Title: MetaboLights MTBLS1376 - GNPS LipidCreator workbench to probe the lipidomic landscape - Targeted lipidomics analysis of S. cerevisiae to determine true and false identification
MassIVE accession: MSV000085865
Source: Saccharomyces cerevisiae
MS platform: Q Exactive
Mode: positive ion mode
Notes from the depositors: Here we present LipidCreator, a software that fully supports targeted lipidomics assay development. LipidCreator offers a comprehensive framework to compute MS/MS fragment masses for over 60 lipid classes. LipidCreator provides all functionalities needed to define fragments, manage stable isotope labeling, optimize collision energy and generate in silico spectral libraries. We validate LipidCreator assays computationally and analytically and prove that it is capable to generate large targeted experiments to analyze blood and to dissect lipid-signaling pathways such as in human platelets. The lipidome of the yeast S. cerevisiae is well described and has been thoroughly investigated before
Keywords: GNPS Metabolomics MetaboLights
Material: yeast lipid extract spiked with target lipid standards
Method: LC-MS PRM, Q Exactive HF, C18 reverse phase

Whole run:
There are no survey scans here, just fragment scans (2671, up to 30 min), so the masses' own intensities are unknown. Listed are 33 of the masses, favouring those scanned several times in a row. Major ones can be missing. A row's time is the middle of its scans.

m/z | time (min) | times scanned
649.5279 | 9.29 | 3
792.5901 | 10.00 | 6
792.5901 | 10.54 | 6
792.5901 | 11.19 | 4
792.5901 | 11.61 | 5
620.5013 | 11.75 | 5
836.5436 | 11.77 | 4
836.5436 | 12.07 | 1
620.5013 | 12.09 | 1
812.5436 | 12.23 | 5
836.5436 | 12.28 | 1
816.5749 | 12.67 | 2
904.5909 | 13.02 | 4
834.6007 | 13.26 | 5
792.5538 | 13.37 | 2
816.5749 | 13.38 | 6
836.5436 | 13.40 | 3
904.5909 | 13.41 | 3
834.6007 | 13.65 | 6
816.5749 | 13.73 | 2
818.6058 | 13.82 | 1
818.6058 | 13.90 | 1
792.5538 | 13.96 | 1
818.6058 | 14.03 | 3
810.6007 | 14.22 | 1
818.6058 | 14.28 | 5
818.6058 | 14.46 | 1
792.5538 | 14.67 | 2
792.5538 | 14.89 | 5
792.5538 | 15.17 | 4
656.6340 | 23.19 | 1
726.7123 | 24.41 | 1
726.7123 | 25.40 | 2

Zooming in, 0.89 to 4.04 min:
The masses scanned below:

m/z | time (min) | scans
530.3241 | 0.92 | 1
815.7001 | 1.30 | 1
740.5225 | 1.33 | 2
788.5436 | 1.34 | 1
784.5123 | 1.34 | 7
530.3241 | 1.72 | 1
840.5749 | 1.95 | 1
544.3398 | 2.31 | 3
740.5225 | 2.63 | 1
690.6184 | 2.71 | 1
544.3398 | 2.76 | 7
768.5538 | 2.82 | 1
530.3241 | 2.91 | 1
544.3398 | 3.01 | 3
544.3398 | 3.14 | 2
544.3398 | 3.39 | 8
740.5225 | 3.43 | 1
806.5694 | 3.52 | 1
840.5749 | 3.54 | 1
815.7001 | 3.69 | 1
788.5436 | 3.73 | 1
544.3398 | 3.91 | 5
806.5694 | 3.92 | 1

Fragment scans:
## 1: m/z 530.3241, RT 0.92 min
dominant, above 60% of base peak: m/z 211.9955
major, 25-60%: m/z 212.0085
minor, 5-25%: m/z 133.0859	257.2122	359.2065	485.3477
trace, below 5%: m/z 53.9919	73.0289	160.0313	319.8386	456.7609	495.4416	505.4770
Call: Fragments with one fitting formula: 133.0859 C6H13O3+. Ranked ion formulas (unconfirmed): C27H49NO7P+, score 0.79. If right, neutral C27H48NO7P, [M+H]+. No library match.

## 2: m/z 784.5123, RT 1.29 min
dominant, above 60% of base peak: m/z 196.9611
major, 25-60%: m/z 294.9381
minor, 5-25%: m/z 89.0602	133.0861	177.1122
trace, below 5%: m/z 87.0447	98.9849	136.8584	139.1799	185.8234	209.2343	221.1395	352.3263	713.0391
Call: Fragments with one fitting formula: 133.0861 C6H13O3+, 89.0602 C4H9O2+. Possible markers: 133.0861 (polyethylene glycol unit). No confident formula. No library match.

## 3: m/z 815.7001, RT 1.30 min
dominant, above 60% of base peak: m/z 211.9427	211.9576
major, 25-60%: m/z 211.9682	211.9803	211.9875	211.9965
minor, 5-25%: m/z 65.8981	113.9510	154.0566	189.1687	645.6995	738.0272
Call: Best ion formula, uncertain: C47H96N2O6P+. Some main peaks are unassigned, so the spectrum may be mixed.

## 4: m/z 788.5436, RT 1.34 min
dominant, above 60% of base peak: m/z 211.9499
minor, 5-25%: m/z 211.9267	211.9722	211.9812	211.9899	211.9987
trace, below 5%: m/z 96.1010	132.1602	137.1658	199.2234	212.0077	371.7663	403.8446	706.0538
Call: Best ion formula, uncertain: C42H79NO10P+. Some main peaks are unassigned, so the spectrum may be mixed.

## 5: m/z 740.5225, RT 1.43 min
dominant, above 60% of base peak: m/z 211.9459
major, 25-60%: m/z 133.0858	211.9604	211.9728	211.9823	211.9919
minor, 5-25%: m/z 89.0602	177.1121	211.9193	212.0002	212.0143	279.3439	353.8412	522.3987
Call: Best ion formula, uncertain: C41H75NO8P+.

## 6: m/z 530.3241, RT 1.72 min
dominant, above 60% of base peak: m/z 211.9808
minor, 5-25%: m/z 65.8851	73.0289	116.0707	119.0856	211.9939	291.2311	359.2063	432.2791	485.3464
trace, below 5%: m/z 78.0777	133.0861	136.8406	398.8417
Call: Fragments with one fitting formula: 119.0856 C9H11+, 116.0707 C5H10NO2+, 73.0289 C3H5O2+. No confident formula. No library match.

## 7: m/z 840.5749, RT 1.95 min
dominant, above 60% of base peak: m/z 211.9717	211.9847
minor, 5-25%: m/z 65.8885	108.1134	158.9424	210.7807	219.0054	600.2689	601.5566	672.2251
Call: Best ion formula, uncertain: C46H83NO10P+.

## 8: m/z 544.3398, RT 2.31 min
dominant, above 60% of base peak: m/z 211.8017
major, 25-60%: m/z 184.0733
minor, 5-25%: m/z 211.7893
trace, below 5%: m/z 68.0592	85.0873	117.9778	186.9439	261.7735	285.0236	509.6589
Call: Best ion formula, uncertain: C28H51NO7P+. Some main peaks are unassigned, so the spectrum may be mixed.

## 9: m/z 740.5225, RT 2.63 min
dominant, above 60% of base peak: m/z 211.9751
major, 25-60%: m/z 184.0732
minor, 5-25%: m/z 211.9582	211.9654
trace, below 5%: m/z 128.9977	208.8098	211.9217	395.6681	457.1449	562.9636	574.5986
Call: C41H75NO8P+; most likely C41H74NO8P as [M+H]+. No structure assigned. Likely class: Glycerophospholipids. A better scan would help confirm this.

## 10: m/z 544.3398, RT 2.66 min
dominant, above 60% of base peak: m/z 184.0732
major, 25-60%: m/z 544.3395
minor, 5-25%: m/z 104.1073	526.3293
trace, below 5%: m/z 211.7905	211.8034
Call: lysophosphatidylcholine; LPC 20:4; C28H50NO7P; [M+H]+.

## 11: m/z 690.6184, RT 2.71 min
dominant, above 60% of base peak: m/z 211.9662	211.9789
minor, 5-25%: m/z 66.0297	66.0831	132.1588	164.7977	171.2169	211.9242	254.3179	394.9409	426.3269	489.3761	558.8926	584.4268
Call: Likely inorganic or metal-containing ion.

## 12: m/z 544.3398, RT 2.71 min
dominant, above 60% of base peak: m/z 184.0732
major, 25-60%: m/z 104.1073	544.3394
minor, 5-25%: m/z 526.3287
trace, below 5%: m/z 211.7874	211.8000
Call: lysophosphatidylcholine; LPC 20:4; C28H50NO7P; [M+H]+.

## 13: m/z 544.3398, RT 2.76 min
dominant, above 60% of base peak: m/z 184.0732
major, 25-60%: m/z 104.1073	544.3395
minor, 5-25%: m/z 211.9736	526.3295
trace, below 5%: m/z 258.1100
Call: Fragments are those of a lysophosphatidylcholine. Mass fits LPC 20:4, C28H50NO7P, as [M+H]+.

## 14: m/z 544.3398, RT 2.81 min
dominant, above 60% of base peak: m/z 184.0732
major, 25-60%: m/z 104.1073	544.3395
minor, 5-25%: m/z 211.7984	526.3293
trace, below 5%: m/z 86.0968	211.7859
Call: LPC 20:4, C28H50NO7P, [M+H]+; lysophosphatidylcholine by its class-specific fragments.

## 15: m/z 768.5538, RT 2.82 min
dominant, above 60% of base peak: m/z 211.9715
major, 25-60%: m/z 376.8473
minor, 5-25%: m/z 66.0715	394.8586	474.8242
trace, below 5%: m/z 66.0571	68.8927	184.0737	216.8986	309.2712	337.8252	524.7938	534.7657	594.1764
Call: Best ion formula, uncertain: C43H79NO8P+.

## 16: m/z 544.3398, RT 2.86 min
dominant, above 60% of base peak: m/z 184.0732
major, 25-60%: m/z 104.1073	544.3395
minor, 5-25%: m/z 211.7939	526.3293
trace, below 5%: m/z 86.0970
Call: Level 3: LPC 20:4 | C28H50NO7P | [M+H]+.

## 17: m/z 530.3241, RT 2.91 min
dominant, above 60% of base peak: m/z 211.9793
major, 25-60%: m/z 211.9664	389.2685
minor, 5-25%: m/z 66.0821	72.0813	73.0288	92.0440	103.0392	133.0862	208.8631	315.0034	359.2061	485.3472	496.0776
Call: Fragments with one fitting formula: 133.0862 C6H13O3+, 103.0392 C4H7O3+, 73.0288 C3H5O2+, 72.0813 C4H10N+. No confident formula. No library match.

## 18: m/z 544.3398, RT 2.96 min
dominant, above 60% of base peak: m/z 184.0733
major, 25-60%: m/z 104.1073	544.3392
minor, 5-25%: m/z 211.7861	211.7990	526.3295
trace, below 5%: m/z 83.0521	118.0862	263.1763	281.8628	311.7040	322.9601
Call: Level 3: LPC 20:4 | C28H50NO7P | [M+H]+.

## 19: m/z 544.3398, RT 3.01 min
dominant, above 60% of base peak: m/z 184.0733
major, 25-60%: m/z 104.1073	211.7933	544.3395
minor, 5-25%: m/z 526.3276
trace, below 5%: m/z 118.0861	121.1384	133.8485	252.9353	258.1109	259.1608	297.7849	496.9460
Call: Level 3: LPC 20:4 | C28H50NO7P | [M+H]+. Double-bond position and branching are not determined.

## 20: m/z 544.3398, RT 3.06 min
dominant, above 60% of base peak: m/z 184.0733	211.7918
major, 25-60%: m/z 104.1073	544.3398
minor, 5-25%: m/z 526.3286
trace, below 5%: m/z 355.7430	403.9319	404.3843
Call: Fragments are those of a lysophosphatidylcholine. Mass fits LPC 20:4, C28H50NO7P, as [M+H]+.

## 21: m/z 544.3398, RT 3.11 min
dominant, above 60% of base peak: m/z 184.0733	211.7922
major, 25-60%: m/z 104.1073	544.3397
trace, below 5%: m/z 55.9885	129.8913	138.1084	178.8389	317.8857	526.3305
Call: lysophosphatidylcholine; LPC 20:4; C28H50NO7P; [M+H]+.

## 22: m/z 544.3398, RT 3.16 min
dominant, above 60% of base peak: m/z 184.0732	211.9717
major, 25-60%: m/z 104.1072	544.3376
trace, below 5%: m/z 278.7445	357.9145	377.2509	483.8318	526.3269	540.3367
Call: Fragments are those of a lysophosphatidylcholine. Mass fits LPC 20:4, C28H50NO7P, as [M+H]+.

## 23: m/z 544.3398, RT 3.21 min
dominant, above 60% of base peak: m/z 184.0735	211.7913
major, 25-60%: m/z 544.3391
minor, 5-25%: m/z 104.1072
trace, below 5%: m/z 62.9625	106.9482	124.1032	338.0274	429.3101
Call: Level 3: LPC 20:4 | C28H50NO7P | [M+H]+.

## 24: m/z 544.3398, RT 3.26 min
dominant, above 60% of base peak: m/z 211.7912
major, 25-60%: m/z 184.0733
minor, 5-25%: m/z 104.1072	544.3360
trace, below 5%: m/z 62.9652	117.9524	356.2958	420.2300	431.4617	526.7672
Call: lysophosphatidylcholine; LPC 20:4; C28H50NO7P; [M+H]+.

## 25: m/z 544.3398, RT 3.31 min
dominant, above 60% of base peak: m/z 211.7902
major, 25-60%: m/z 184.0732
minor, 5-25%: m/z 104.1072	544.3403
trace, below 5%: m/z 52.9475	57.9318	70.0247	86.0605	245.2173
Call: LPC 20:4, C28H50NO7P, [M+H]+; lysophosphatidylcholine by its class-specific fragments.

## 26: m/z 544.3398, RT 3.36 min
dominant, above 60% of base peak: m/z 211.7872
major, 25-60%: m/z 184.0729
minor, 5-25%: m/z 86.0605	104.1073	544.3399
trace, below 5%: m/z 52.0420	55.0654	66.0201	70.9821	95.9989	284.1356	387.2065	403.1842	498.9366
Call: lysophosphatidylcholine; LPC 20:4; C28H50NO7P; [M+H]+.

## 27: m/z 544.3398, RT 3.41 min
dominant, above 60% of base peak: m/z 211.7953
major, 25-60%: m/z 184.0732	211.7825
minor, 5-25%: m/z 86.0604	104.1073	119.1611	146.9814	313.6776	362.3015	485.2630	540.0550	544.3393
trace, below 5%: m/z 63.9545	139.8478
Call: Best ion formula, uncertain: C28H51NO7P+. A better scan would help confirm this. Some main peaks are unassigned, so the spectrum may be mixed.

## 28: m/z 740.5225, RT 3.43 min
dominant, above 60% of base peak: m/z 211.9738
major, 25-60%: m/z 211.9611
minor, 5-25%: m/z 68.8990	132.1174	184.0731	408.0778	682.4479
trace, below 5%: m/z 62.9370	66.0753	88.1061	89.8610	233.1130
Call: Best ion formula, uncertain: C41H75NO8P+.

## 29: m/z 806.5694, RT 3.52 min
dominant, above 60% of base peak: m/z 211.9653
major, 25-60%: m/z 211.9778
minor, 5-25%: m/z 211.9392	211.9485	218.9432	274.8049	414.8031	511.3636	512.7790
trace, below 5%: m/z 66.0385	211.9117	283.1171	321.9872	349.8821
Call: Best ion formula, uncertain: C46H81NO8P+. A better scan would help confirm this. Some main peaks are unassigned, so the spectrum may be mixed.

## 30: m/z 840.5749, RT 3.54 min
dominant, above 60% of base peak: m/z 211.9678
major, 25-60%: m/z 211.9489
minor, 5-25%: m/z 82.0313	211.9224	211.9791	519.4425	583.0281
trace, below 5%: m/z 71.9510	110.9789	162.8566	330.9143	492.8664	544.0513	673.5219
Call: Best ion formula, uncertain: C46H83NO10P+.

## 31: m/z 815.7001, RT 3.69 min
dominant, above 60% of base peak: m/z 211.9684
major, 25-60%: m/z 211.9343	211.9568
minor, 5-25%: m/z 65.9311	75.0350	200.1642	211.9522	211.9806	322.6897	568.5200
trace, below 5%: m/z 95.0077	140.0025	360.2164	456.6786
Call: Best ion formula, uncertain: C47H96N2O6P+. Some main peaks are unassigned, so the spectrum may be mixed.

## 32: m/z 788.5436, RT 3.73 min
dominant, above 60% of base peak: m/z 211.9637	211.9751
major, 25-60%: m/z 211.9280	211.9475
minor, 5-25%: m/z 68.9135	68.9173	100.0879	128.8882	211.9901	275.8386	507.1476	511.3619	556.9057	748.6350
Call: Best ion formula, uncertain: C42H79NO10P+. A better scan would help confirm this. Some main peaks are unassigned, so the spectrum may be mixed.

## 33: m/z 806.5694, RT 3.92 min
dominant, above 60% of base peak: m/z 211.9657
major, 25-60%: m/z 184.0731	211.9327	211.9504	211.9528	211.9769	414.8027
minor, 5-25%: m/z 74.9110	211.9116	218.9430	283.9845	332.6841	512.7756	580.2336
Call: Composition C46H81NO8P+; not identified further. A better scan would help confirm this. Some main peaks are unassigned, so the spectrum may be mixed.

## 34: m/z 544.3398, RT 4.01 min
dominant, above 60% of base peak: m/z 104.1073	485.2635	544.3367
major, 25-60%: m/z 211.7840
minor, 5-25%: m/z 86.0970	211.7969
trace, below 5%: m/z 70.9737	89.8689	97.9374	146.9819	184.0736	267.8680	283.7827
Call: Fragments with one fitting formula: 104.1073 C5H14NO+, 86.0970 C5H12N+. Possible markers: 104.1073 (choline). No confident formula. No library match.

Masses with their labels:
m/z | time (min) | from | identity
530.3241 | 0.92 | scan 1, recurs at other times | not assigned (perhaps background, or a peak's tail)
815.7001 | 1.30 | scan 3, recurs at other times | tentatively C47H96N2O6P+ (the spectrum may be mixed) (perhaps background, or a peak's tail)
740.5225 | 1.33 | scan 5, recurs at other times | tentatively C41H75NO8P+ (perhaps background, or a peak's tail)
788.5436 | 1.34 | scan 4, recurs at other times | tentatively C42H79NO10P+ (the spectrum may be mixed) (perhaps background, or a peak's tail)
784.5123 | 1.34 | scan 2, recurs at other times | not assigned (perhaps background, or a peak's tail)
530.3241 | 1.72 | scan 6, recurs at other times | not assigned (perhaps background, or a peak's tail)
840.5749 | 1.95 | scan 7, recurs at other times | tentatively C46H83NO10P+ (perhaps background, or a peak's tail)
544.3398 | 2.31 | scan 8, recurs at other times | tentatively C28H51NO7P+ (the spectrum may be mixed) (perhaps background, or a peak's tail)
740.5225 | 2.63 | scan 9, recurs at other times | probably C41H74NO8P [M+H]+ (perhaps background, or a peak's tail)
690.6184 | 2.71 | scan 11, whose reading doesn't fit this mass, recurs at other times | not assigned (perhaps background, or a peak's tail)
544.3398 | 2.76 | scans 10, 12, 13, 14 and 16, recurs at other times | LPC 20:4, C28H50NO7P [M+H]+ (perhaps background, or a peak's tail)
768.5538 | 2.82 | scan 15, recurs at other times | tentatively C43H79NO8P+ (perhaps background, or a peak's tail)
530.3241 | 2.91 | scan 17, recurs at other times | not assigned (perhaps background, or a peak's tail)
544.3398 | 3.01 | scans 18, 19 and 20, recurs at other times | LPC 20:4, C28H50NO7P [M+H]+ (perhaps background, or a peak's tail)
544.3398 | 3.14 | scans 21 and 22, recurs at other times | LPC 20:4, C28H50NO7P [M+H]+ (perhaps background, or a peak's tail)
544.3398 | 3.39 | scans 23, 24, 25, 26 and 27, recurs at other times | LPC 20:4, C28H50NO7P [M+H]+ (perhaps background, or a peak's tail)
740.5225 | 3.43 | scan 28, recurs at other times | tentatively C41H75NO8P+ (perhaps background, or a peak's tail)
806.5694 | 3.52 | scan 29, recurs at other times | tentatively C46H81NO8P+ (the spectrum may be mixed) (perhaps background, or a peak's tail)
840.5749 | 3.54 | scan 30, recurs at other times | tentatively C46H83NO10P+ (perhaps background, or a peak's tail)
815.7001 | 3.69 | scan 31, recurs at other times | tentatively C47H96N2O6P+ (the spectrum may be mixed) (perhaps background, or a peak's tail)
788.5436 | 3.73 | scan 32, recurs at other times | tentatively C42H79NO10P+ (the spectrum may be mixed) (perhaps background, or a peak's tail)
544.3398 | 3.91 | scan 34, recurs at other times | not assigned (perhaps background, or a peak's tail)
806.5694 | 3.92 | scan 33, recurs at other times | probably C46H81NO8P+ (the spectrum may be mixed) (perhaps background, or a peak's tail)